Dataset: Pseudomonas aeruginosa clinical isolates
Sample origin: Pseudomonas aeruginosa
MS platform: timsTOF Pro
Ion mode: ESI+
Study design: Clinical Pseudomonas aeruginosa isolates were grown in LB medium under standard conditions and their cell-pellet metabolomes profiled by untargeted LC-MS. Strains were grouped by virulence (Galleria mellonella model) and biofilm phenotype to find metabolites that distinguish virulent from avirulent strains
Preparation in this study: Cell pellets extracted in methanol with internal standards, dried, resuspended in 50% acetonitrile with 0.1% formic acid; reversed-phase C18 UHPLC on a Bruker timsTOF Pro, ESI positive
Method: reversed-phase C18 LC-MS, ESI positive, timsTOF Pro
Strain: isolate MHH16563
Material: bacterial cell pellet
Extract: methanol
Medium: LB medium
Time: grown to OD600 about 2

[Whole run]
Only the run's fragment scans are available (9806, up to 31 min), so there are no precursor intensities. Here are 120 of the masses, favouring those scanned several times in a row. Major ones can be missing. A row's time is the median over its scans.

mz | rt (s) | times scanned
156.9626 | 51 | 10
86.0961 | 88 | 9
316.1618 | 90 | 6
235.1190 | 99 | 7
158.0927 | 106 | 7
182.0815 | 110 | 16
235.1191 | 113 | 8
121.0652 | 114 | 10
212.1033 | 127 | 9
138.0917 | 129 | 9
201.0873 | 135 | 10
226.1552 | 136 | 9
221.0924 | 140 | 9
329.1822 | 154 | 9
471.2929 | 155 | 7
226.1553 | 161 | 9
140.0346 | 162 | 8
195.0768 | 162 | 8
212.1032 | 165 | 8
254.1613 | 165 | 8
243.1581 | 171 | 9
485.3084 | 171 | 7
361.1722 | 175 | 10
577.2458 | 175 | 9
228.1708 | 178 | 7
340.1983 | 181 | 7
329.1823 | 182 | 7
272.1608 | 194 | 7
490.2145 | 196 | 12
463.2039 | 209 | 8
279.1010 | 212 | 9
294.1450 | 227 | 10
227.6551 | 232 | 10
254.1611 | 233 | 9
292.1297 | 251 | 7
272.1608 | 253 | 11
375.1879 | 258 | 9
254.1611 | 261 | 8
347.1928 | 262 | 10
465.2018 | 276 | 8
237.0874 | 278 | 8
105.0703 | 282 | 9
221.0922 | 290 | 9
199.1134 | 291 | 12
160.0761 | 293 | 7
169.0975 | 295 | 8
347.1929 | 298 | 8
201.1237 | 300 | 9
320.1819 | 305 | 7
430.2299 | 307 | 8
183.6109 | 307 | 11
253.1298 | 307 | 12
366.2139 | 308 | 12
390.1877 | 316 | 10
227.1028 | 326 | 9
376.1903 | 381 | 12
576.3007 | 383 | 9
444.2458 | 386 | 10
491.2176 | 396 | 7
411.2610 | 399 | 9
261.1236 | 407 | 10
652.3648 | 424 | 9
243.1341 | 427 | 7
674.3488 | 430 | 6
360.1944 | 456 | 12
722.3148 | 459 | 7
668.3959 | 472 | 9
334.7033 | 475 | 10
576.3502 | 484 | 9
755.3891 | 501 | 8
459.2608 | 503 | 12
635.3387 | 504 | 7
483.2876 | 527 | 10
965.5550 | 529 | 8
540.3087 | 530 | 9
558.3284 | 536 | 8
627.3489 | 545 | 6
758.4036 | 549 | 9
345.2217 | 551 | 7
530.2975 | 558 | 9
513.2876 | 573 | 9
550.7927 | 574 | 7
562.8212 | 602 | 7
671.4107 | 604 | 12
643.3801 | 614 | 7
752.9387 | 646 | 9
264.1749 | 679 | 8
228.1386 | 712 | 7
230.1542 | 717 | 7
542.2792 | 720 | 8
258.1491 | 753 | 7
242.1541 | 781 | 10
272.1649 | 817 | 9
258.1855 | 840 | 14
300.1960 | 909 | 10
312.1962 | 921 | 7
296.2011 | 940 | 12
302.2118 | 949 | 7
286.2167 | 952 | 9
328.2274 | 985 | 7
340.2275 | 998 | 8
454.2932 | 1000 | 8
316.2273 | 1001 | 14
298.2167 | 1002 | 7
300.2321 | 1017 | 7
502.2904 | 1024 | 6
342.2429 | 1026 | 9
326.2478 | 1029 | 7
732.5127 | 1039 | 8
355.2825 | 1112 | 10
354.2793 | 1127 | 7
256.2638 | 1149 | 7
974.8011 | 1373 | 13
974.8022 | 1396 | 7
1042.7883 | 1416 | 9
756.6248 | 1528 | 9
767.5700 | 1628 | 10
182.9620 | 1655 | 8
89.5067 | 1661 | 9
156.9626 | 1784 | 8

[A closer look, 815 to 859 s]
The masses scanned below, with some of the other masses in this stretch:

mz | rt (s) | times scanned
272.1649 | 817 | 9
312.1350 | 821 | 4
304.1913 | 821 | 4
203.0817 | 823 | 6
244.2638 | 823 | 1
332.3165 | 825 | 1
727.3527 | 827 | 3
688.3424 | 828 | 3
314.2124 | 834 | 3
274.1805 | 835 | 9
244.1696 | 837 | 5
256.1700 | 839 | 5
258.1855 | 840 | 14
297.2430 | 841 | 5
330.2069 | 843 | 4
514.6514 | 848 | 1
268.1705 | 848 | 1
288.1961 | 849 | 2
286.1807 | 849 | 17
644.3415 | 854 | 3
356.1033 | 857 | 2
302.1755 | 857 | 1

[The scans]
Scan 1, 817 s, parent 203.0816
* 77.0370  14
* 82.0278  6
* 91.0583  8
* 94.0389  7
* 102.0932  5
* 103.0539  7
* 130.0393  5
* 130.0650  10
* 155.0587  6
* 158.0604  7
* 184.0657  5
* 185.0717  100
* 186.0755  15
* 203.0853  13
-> [M+H]+ of C11H10N2O2, probably Vasicinone, O=c1c2ccccc2nc2n1CCC2O. Estimated probability 0.81. Class: Diazanaphthalenes. This scan alone may not settle the call.
Candidates for C11H10N2O2 [M+H]+, with the chance of each: Vasicinone, O=c1c2ccccc2nc2n1CCC2O, p=81%; other, p=19%
Peak assignments: 103.0539: C8H7+; 130.0650: C9H8N+ (C2H3NO2 lost); 158.0604: C10H8NO+ (CH3NO lost); 185.0717: C11H9N2O+ (H2O lost)

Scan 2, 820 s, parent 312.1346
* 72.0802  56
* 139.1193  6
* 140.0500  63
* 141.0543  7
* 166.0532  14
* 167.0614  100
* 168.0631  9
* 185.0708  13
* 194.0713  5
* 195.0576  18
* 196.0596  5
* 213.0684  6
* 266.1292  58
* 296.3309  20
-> Tentatively CC(C)C(NC(=O)c1cc2c(cn1)[nH]c1ccccc12)C(=O)O (C17H17N3O3, [M+H]+). Estimated probability 0.52.
Candidates for C17H17N3O3 [M+H]+, with the chance of each: CC(C)C(NC(=O)c1cc2c(cn1)[nH]c1ccccc12)C(=O)O, p=52%; other, p=48%
Peak assignments: 72.0802: C4H10N+; 140.0500: C10H6N+; 166.0532: C11H6N2+•; 167.0614: C11H7N2+; 185.0708: C11H9N2O+; 194.0713: C12H8N3+; 266.1292: C16H16N3O+ (CH2O2 lost)

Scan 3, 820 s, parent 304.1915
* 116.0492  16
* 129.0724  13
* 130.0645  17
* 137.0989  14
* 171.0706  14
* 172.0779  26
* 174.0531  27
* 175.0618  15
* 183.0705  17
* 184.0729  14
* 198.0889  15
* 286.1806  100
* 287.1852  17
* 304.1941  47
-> Tentative composition C18H26NO3+.

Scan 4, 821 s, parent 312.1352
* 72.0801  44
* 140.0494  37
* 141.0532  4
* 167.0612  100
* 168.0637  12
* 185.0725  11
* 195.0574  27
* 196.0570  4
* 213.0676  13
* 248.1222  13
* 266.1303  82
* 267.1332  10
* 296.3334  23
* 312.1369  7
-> Ion C17H18N3O3+, likely [M+H]+ of C17H17N3O3; structure open. This scan alone may not settle the call. Estimated probability 0.78.
Candidates for C17H17N3O3 [M+H]+, with the chance of each: CC(C)C(NC(=O)c1cc2c(cn1)[nH]c1ccccc12)C(=O)O, p=11%; other, p=89%
Peak assignments: 72.0801: C4H10N+; 140.0494: C10H6N+; 167.0612: C11H7N2+; 266.1303: C16H16N3O+ (CH2O2 lost); 312.1369: C17H18N3O3+ (precursor)

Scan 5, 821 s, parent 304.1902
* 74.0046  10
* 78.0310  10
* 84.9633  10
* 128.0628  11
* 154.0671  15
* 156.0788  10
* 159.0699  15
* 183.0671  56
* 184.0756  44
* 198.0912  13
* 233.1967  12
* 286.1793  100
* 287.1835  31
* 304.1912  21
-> Neutral losses: H2O to 286.1793.

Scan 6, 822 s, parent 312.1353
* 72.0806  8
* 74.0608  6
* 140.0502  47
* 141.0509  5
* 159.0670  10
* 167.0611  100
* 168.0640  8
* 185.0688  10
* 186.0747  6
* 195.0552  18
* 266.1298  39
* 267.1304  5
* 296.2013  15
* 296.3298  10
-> Ion C17H18N3O3+, likely [M+H]+ of C17H17N3O3; structure open. Estimated probability 0.95.
Candidates for C17H17N3O3 [M+H]+, with the chance of each: CC(C)C(NC(=O)c1cc2c(cn1)[nH]c1ccccc12)C(=O)O, p=53%; other, p=47%
Peak assignments: 72.0806: C4H10N+; 74.0608: C3H8NO+; 140.0502: C10H6N+; 167.0611: C11H7N2+; 195.0552: C12H7N2O+; 266.1298: C16H16N3O+ (CH2O2 lost)

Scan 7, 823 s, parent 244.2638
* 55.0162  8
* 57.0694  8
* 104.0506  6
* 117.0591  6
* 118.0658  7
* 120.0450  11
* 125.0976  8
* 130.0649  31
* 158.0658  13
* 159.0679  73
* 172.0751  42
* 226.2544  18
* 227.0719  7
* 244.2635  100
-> Tentative composition C15H34NO+.

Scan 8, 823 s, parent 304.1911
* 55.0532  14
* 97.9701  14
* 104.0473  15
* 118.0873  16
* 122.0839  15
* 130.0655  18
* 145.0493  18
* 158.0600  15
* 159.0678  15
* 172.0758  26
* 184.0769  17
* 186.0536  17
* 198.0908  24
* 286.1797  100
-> Composition C18H26NO3+; not identified further. Estimated probability 0.95.
Peak assignments: 118.0873: C5H12NO2+; 130.0655: C9H8N+; 158.0600: C10H8NO+; 159.0678: C10H9NO+•; 172.0758: C11H10NO+; 286.1797: C18H24NO2+ (H2O lost)

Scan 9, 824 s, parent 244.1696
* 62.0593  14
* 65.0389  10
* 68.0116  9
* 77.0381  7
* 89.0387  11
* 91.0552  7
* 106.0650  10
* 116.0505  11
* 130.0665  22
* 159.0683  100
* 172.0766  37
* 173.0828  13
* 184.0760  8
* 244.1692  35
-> Ion C16H22NO+, likely [M+H]+ of C16H21NO; structure open. Estimated probability 0.86.
Peak assignments: 62.0593: C2H8NO+; 65.0389: C5H5+; 77.0381: C6H5+; 89.0387: C7H5+; 91.0552: C7H7+; 106.0650: C7H8N+; 116.0505: C8H6N+; 159.0683: C10H9NO+•; 172.0766: C11H10NO+ (C5H12 lost); 244.1692: C16H22NO+ (precursor)

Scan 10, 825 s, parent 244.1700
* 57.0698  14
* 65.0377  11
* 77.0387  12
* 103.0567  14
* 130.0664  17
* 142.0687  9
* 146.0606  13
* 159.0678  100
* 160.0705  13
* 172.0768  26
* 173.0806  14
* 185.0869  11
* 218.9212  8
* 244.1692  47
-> Ion C16H22NO+, likely [M+H]+ of C16H21NO; structure open. Estimated probability 0.75. Class: Quinolines and derivatives.
Candidates for C16H21NO [M+H]+, with the chance of each: HHQ, CCCCCCCc1cc(=O)c2ccccc2[nH]1, p=10%; 2-(5-methylhexyl)-1H-quinolin-4-one, CC(C)CCCCc1cc(=O)c2ccccc2[nH]1, p=6%; other, p=84%
Peak assignments: 57.0698: C4H9+; 77.0387: C6H5+; 146.0606: C9H8NO+ (C7H14 lost); 159.0678: C10H9NO+•; 172.0768: C11H10NO+ (C5H12 lost); 244.1692: C16H22NO+ (precursor)

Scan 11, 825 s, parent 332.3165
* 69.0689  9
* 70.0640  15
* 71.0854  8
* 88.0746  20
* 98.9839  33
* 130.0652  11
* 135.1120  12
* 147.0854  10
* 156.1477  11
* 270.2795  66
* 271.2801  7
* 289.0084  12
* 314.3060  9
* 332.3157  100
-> Tentative composition C19H42NO3+.

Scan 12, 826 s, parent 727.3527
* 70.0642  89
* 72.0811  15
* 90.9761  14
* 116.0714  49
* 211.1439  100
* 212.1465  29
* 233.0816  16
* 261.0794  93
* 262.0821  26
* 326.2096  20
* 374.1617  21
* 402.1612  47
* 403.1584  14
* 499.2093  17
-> Fragments with one fitting formula: 116.0714 C5H10NO2+, 72.0811 C4H10N+.

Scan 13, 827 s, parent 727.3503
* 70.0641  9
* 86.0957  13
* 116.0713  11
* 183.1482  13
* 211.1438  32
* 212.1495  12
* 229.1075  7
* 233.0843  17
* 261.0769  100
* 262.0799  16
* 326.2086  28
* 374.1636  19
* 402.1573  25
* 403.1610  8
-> C39H45F2N8O4+ fits the precursor's mass; [M+H]+ of C39H44F2N8O4. Structure not assigned.
Peak assignments: 86.0957: C5H12N+; 116.0713: C5H10NO2+; 261.0769: C15H9N4O+

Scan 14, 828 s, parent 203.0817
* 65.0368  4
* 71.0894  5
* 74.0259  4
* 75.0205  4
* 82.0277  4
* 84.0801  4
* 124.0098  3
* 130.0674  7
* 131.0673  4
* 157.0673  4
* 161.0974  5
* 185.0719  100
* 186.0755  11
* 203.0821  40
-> Tentatively Vasicinone, O=c1c2ccccc2nc2n1CCC2O (C11H10N2O2, [M+H]+). This scan alone may not settle the call. Estimated probability 0.57.
Candidates for C11H10N2O2 [M+H]+, with the chance of each: Vasicinone, O=c1c2ccccc2nc2n1CCC2O, p=57%; other, p=43%
Peak assignments: 185.0719: C11H9N2O+ (H2O lost); 203.0821: C11H11N2O2+ (precursor)

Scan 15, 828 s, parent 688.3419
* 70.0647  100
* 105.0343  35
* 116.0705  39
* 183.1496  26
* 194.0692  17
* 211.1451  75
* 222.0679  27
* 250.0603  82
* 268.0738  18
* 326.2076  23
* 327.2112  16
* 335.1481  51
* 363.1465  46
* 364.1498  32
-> Fragments with one fitting formula: 116.0705 C5H10NO2+, 70.0647 C4H8N+.

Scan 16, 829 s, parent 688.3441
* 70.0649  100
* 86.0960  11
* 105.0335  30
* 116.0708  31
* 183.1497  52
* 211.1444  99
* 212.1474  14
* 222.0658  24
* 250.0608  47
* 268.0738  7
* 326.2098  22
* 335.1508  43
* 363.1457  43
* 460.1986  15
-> Fragments with one fitting formula: 116.0708 C5H10NO2+, 86.0960 C5H12N+, 70.0649 C4H8N+. Candidate ion formulas, none certain: C35H50N3O11+ 0.08.

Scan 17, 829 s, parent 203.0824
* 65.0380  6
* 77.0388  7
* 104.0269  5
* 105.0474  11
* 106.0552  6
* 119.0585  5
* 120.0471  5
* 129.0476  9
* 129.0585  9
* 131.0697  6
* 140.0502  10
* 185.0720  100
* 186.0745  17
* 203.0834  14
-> Tentatively Vasicinone, O=c1c2ccccc2nc2n1CCC2O (C11H10N2O2, [M+H]+). This scan alone may not settle the call. Estimated probability 0.53.
Candidates for C11H10N2O2 [M+H]+, with the chance of each: Vasicinone, O=c1c2ccccc2nc2n1CCC2O, p=53%; other, p=47%
Peak assignments: 65.0380: C5H5+; 77.0388: C6H5+; 140.0502: C10H6N+ (CH5NO2 lost); 185.0720: C11H9N2O+ (H2O lost); 203.0834: C11H11N2O2+ (precursor)

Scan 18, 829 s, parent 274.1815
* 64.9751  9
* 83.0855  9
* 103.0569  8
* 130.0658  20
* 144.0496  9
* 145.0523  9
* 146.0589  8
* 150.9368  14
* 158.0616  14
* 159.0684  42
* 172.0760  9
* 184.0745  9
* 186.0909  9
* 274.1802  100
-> Composition C17H24NO2+; not identified further. This scan alone may not settle the call.

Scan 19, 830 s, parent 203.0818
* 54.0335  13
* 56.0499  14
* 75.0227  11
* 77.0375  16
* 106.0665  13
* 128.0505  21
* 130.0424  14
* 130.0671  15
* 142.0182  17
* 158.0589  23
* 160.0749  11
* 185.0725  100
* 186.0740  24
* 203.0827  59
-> Composition C11H11N2O2+; not identified further.

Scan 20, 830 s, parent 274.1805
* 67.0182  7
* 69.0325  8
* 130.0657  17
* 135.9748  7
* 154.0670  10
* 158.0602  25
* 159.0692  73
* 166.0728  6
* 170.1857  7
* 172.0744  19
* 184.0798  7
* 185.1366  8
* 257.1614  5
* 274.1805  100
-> Ion C17H24NO2+, likely [M+H]+ of C17H23NO2; structure open.

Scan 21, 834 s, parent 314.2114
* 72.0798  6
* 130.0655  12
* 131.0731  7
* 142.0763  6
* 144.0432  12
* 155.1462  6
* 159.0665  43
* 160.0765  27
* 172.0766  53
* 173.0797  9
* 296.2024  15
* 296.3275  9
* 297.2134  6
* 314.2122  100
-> Ion C20H28NO2+, likely [M+H]+ of C20H27NO2; structure open. Estimated probability 0.96. Class: Quinolines and derivatives.
Peak assignments: 130.0655: C9H8N+; 131.0731: C9H9N+•; 160.0765: C10H10NO+; 172.0766: C11H10NO+; 296.2024: C20H26NO+ (H2O lost); 314.2122: C20H28NO2+ (precursor)

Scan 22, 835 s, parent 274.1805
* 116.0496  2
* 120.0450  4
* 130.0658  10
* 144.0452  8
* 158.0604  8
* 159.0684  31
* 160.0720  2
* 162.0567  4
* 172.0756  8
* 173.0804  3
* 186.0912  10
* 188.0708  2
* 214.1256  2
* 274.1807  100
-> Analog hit: 2-Nonylquinolin-4(1h)-One | CCCCCCCCCc1cc(=O)c2ccccc2[nH]1 | [M+H]+ | delta +1.9793 | +O -CH2. So [M+H]+ of C17H23NO2. The formula is firmer than the structure.
Peak assignments: 116.0496: C8H6N+; 120.0450: C7H6NO+; 130.0658: C9H8N+; 144.0452: C9H6NO+; 158.0604: C10H8NO+; 159.0684: C10H9NO+•; 172.0756: C11H10NO+; 186.0912: C12H12NO+ (C5H12O lost); 188.0708: C11H10NO2+ (C6H14 lost); 274.1807: C17H24NO2+ (precursor)

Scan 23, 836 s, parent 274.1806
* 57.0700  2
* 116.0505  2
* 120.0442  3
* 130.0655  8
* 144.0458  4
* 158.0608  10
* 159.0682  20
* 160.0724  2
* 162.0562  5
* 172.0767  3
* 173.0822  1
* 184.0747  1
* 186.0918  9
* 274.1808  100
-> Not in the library, but it fragments like a known compound (CCCCCC=CCc1c(C)c(O)c2ccccc2[n+]1[O-]) offset by -12.0000 = -C. So [M+H]+ of C17H23NO2. Treat the relationship as a lead only.
Peak assignments: 116.0505: C8H6N+; 120.0442: C7H6NO+; 130.0655: C9H8N+; 158.0608: C10H8NO+; 159.0682: C10H9NO+•; 162.0562: C9H8NO2+; 172.0767: C11H10NO+; 186.0918: C12H12NO+ (C5H12O lost); 274.1808: C17H24NO2+ (precursor)

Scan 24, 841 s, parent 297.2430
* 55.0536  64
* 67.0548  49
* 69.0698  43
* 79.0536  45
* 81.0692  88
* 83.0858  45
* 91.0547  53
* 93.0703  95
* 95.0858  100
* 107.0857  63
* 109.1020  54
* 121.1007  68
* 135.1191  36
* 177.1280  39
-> Composition C18H33O3+; not identified further. Estimated probability 1.00.
Peak assignments: 55.0536: C4H7+; 67.0548: C5H7+; 69.0698: C5H9+; 79.0536: C6H7+; 81.0692: C6H9+; 83.0858: C6H11+; 91.0547: C7H7+; 93.0703: C7H9+; 95.0858: C7H11+; 107.0857: C8H11+; 109.1020: C8H13+; 121.1007: C9H13+

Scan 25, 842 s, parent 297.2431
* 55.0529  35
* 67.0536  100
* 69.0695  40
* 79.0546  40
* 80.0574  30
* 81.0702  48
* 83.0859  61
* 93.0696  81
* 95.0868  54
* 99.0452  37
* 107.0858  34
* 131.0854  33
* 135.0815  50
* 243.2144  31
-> Composition C18H33O3+; not identified further. Estimated probability 1.00.
Peak assignments: 67.0536: C5H7+; 69.0695: C5H9+; 79.0546: C6H7+; 81.0702: C6H9+; 83.0859: C6H11+; 93.0696: C7H9+; 99.0452: C5H7O2+; 107.0858: C8H11+; 131.0854: C10H11+; 135.0815: C9H11O+

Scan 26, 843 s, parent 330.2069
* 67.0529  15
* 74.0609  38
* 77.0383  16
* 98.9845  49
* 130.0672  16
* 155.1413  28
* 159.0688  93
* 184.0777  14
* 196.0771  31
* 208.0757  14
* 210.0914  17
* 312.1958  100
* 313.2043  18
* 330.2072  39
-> Composition C20H28NO3+; not identified further. Estimated probability 0.96.
Peak assignments: 74.0609: C3H8NO+; 77.0383: C6H5+; 159.0688: C10H9NO+•; 312.1958: C20H26NO2+ (H2O lost); 313.2043: C20H27NO2+•; 330.2072: C20H28NO3+ (precursor)

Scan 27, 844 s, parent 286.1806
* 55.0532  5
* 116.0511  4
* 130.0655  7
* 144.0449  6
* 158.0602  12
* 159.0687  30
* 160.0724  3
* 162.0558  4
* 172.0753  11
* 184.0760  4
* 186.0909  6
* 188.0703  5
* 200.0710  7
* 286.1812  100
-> Ion C18H24NO2+, likely [M+H]+ of C18H23NO2; structure open. Estimated probability 0.95.
Candidates for C18H23NO2 [M+H]+, with the chance of each: 1-hydroxy-2-(non-1-en-1-yl)quinolin-4-one, CCCCCCCC=Cc1cc(=O)c2ccccc2n1O, p=35%; CCCCCC=CCc1c(C)c(O)c2ccccc2[n+]1[O-], p=8%; other, p=57%
Peak assignments: 130.0655: C9H8N+; 144.0449: C9H6NO+; 158.0602: C10H8NO+; 159.0687: C10H9NO+•; 162.0558: C9H8NO2+; 172.0753: C11H10NO+; 184.0760: C12H10NO+; 186.0909: C12H12NO+; 188.0703: C11H10NO2+ (C7H14 lost); 200.0710: C12H10NO2+ (C6H14 lost); 286.1812: C18H24NO2+ (precursor)

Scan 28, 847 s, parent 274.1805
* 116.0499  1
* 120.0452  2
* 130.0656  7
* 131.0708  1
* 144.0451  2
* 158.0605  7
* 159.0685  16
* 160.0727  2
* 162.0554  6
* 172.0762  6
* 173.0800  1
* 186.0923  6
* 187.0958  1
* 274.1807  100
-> Ion C17H24NO2+, likely [M+H]+ of C17H23NO2; structure open. Estimated probability 0.99. Class: Quinolines and derivatives.
Candidates for C17H23NO2 [M+H]+, with the chance of each: 2-n-octyl-4-hydroxyquinoline N-oxide, CCCCCCCCc1cc(O)c2ccccc2[n+]1[O-], p=23%; 2-heptyl-1-methoxy-4(1H)-quinolinone, CCCCCCCc1cc(=O)c2ccccc2n1OC, p=3%; other, p=74%
Peak assignments: 116.0499: C8H6N+; 120.0452: C7H6NO+; 130.0656: C9H8N+; 144.0451: C9H6NO+; 158.0605: C10H8NO+; 159.0685: C10H9NO+•; 162.0554: C9H8NO2+; 172.0762: C11H10NO+; 186.0923: C12H12NO+ (C5H12O lost); 274.1807: C17H24NO2+ (precursor)

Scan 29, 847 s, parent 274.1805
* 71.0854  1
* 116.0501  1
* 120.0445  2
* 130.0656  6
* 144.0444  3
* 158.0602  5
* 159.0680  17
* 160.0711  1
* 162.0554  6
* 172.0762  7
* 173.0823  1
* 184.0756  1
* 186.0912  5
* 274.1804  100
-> Ion C17H24NO2+, likely [M+H]+ of C17H23NO2; structure open. Estimated probability 0.99. Class: Quinolines and derivatives.
Candidates for C17H23NO2 [M+H]+, with the chance of each: 2-n-octyl-4-hydroxyquinoline N-oxide, CCCCCCCCc1cc(O)c2ccccc2[n+]1[O-], p=23%; 2-heptyl-1-methoxy-4(1H)-quinolinone, CCCCCCCc1cc(=O)c2ccccc2n1OC, p=3%; other, p=74%
Peak assignments: 71.0854: C5H11+; 116.0501: C8H6N+; 120.0445: C7H6NO+; 130.0656: C9H8N+; 144.0444: C9H6NO+; 158.0602: C10H8NO+; 159.0680: C10H9NO+•; 162.0554: C9H8NO2+; 172.0762: C11H10NO+; 186.0912: C12H12NO+ (C5H12O lost); 274.1804: C17H24NO2+ (precursor)

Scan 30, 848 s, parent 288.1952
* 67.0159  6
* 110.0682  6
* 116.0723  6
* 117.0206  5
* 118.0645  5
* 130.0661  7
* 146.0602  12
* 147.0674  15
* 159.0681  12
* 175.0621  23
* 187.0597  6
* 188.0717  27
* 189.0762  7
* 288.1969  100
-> Tentative composition C18H26NO2+.

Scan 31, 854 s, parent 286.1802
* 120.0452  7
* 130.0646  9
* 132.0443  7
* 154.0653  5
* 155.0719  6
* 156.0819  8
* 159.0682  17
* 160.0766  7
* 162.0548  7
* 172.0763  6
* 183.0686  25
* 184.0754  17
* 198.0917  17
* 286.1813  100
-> C18H23NO2, [M+H]+: C(CC=CCc1c(C)c(O)c2ccccc2[n+]1[O-])CCC or an isomer (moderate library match).
Peak assignments: 120.0452: C7H6NO+; 130.0646: C9H8N+; 132.0443: C8H6NO+; 156.0819: C11H10N+; 159.0682: C10H9NO+•; 160.0766: C10H10NO+; 162.0548: C9H8NO2+; 172.0763: C11H10NO+; 183.0686: C12H9NO+•; 184.0754: C12H10NO+; 198.0917: C13H12NO+ (C5H12O lost); 286.1813: C18H24NO2+ (precursor)

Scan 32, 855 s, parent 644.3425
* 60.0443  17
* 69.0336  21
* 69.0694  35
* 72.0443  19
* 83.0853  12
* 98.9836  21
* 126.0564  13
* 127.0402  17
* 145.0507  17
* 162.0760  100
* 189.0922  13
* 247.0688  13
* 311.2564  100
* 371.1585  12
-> Fragments with one fitting formula: 83.0853 C6H11+, 72.0443 C3H6NO+, 69.0694 C5H9+, 69.0336 C4H5O+, 60.0443 C2H6NO+.

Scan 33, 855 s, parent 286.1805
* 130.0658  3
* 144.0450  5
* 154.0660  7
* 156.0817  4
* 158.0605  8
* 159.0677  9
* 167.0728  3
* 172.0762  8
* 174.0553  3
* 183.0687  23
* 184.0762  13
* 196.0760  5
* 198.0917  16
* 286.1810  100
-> [M+H]+ of C18H23NO2; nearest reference CCCCCC=CCc1c(C)c(O)c2ccccc2[n+]1[O-], or a close isomer.
Peak assignments: 130.0658: C9H8N+; 144.0450: C9H6NO+; 156.0817: C11H10N+; 158.0605: C10H8NO+; 159.0677: C10H9NO+•; 172.0762: C11H10NO+; 174.0553: C10H8NO2+; 183.0687: C12H9NO+•; 184.0762: C12H10NO+; 198.0917: C13H12NO+ (C5H12O lost); 286.1810: C18H24NO2+ (precursor)

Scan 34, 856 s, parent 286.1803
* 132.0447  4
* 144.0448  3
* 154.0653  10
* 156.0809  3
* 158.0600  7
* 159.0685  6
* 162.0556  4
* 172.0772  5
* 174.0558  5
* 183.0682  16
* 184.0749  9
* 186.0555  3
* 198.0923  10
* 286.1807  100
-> C18H23NO2, [M+H]+: CCCCCC=CCc1c(C)c(O)c2ccccc2[n+]1[O-] or an isomer (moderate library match).
Peak assignments: 132.0447: C8H6NO+; 144.0448: C9H6NO+; 156.0809: C11H10N+; 158.0600: C10H8NO+; 159.0685: C10H9NO+•; 162.0556: C9H8NO2+; 174.0558: C10H8NO2+; 183.0682: C12H9NO+•; 186.0555: C11H8NO2+; 198.0923: C13H12NO+ (C5H12O lost); 286.1807: C18H24NO2+ (precursor)

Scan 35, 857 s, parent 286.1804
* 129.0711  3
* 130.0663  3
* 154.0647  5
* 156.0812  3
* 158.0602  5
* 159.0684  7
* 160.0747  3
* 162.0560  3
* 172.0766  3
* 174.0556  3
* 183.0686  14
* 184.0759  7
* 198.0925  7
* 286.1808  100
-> C18H23NO2, [M+H]+: CCCCCC=CCc1c(C)c(O)c2ccccc2[n+]1[O-] or an isomer (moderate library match).
Peak assignments: 130.0663: C9H8N+; 156.0812: C11H10N+; 158.0602: C10H8NO+; 159.0684: C10H9NO+•; 162.0560: C9H8NO2+; 172.0766: C11H10NO+; 174.0556: C10H8NO2+; 183.0686: C12H9NO+•; 184.0759: C12H10NO+; 198.0925: C13H12NO+ (C5H12O lost); 286.1808: C18H24NO2+ (precursor)

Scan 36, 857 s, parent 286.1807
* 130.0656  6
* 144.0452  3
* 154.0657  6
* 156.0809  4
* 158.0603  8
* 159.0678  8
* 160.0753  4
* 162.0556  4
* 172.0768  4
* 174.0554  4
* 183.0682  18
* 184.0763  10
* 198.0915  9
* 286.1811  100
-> C18H23NO2, [M+H]+: CCCCCC=CCc1c(C)c(O)c2ccccc2[n+]1[O-] or an isomer (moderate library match).
Peak assignments: 130.0656: C9H8N+; 144.0452: C9H6NO+; 156.0809: C11H10N+; 158.0603: C10H8NO+; 159.0678: C10H9NO+•; 160.0753: C10H10NO+; 162.0556: C9H8NO2+; 172.0768: C11H10NO+; 174.0554: C10H8NO2+; 183.0682: C12H9NO+•; 184.0763: C12H10NO+; 198.0915: C13H12NO+ (C5H12O lost); 286.1811: C18H24NO2+ (precursor)

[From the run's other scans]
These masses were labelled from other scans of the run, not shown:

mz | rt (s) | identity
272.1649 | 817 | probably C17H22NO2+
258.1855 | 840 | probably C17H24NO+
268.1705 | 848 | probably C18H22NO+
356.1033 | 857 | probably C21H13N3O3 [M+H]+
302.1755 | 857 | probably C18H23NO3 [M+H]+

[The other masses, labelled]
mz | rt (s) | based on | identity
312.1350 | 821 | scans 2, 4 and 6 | tentatively CC(C)C(NC(=O)c1cc2c(cn1)[nH]c1ccccc12)C(=O)O, C17H17N3O3 [M+H]+
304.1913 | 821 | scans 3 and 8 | tentatively C18H26NO3+
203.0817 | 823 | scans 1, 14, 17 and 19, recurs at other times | likely Vasicinone, C11H10N2O2 [M+H]+ (perhaps background, or a peak's tail)
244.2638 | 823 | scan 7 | tentatively C15H34NO+
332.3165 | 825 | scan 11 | tentatively C19H42NO3+
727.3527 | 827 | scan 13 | probably C39H44F2N8O4 [M+H]+
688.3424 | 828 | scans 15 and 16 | unlabelled
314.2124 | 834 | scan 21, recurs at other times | probably C20H27NO2 [M+H]+ (perhaps background, or a peak's tail)
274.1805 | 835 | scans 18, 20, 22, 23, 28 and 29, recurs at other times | probably C17H23NO2 [M+H]+ (perhaps background, or a peak's tail)
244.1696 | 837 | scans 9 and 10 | probably C16H21NO [M+H]+
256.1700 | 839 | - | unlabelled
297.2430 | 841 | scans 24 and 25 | C18H33O3+
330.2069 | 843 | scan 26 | C20H28NO3+
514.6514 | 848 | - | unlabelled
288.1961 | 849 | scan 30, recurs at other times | tentatively C18H26NO2+ (perhaps background, or a peak's tail)
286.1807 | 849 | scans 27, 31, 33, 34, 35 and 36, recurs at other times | tentatively CCCCCC=CCc1c(C)c(O)c2ccccc2[n+]1[O-] or an isomer, C18H23NO2 [M+H]+ (perhaps background, or a peak's tail)
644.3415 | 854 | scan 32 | unlabelled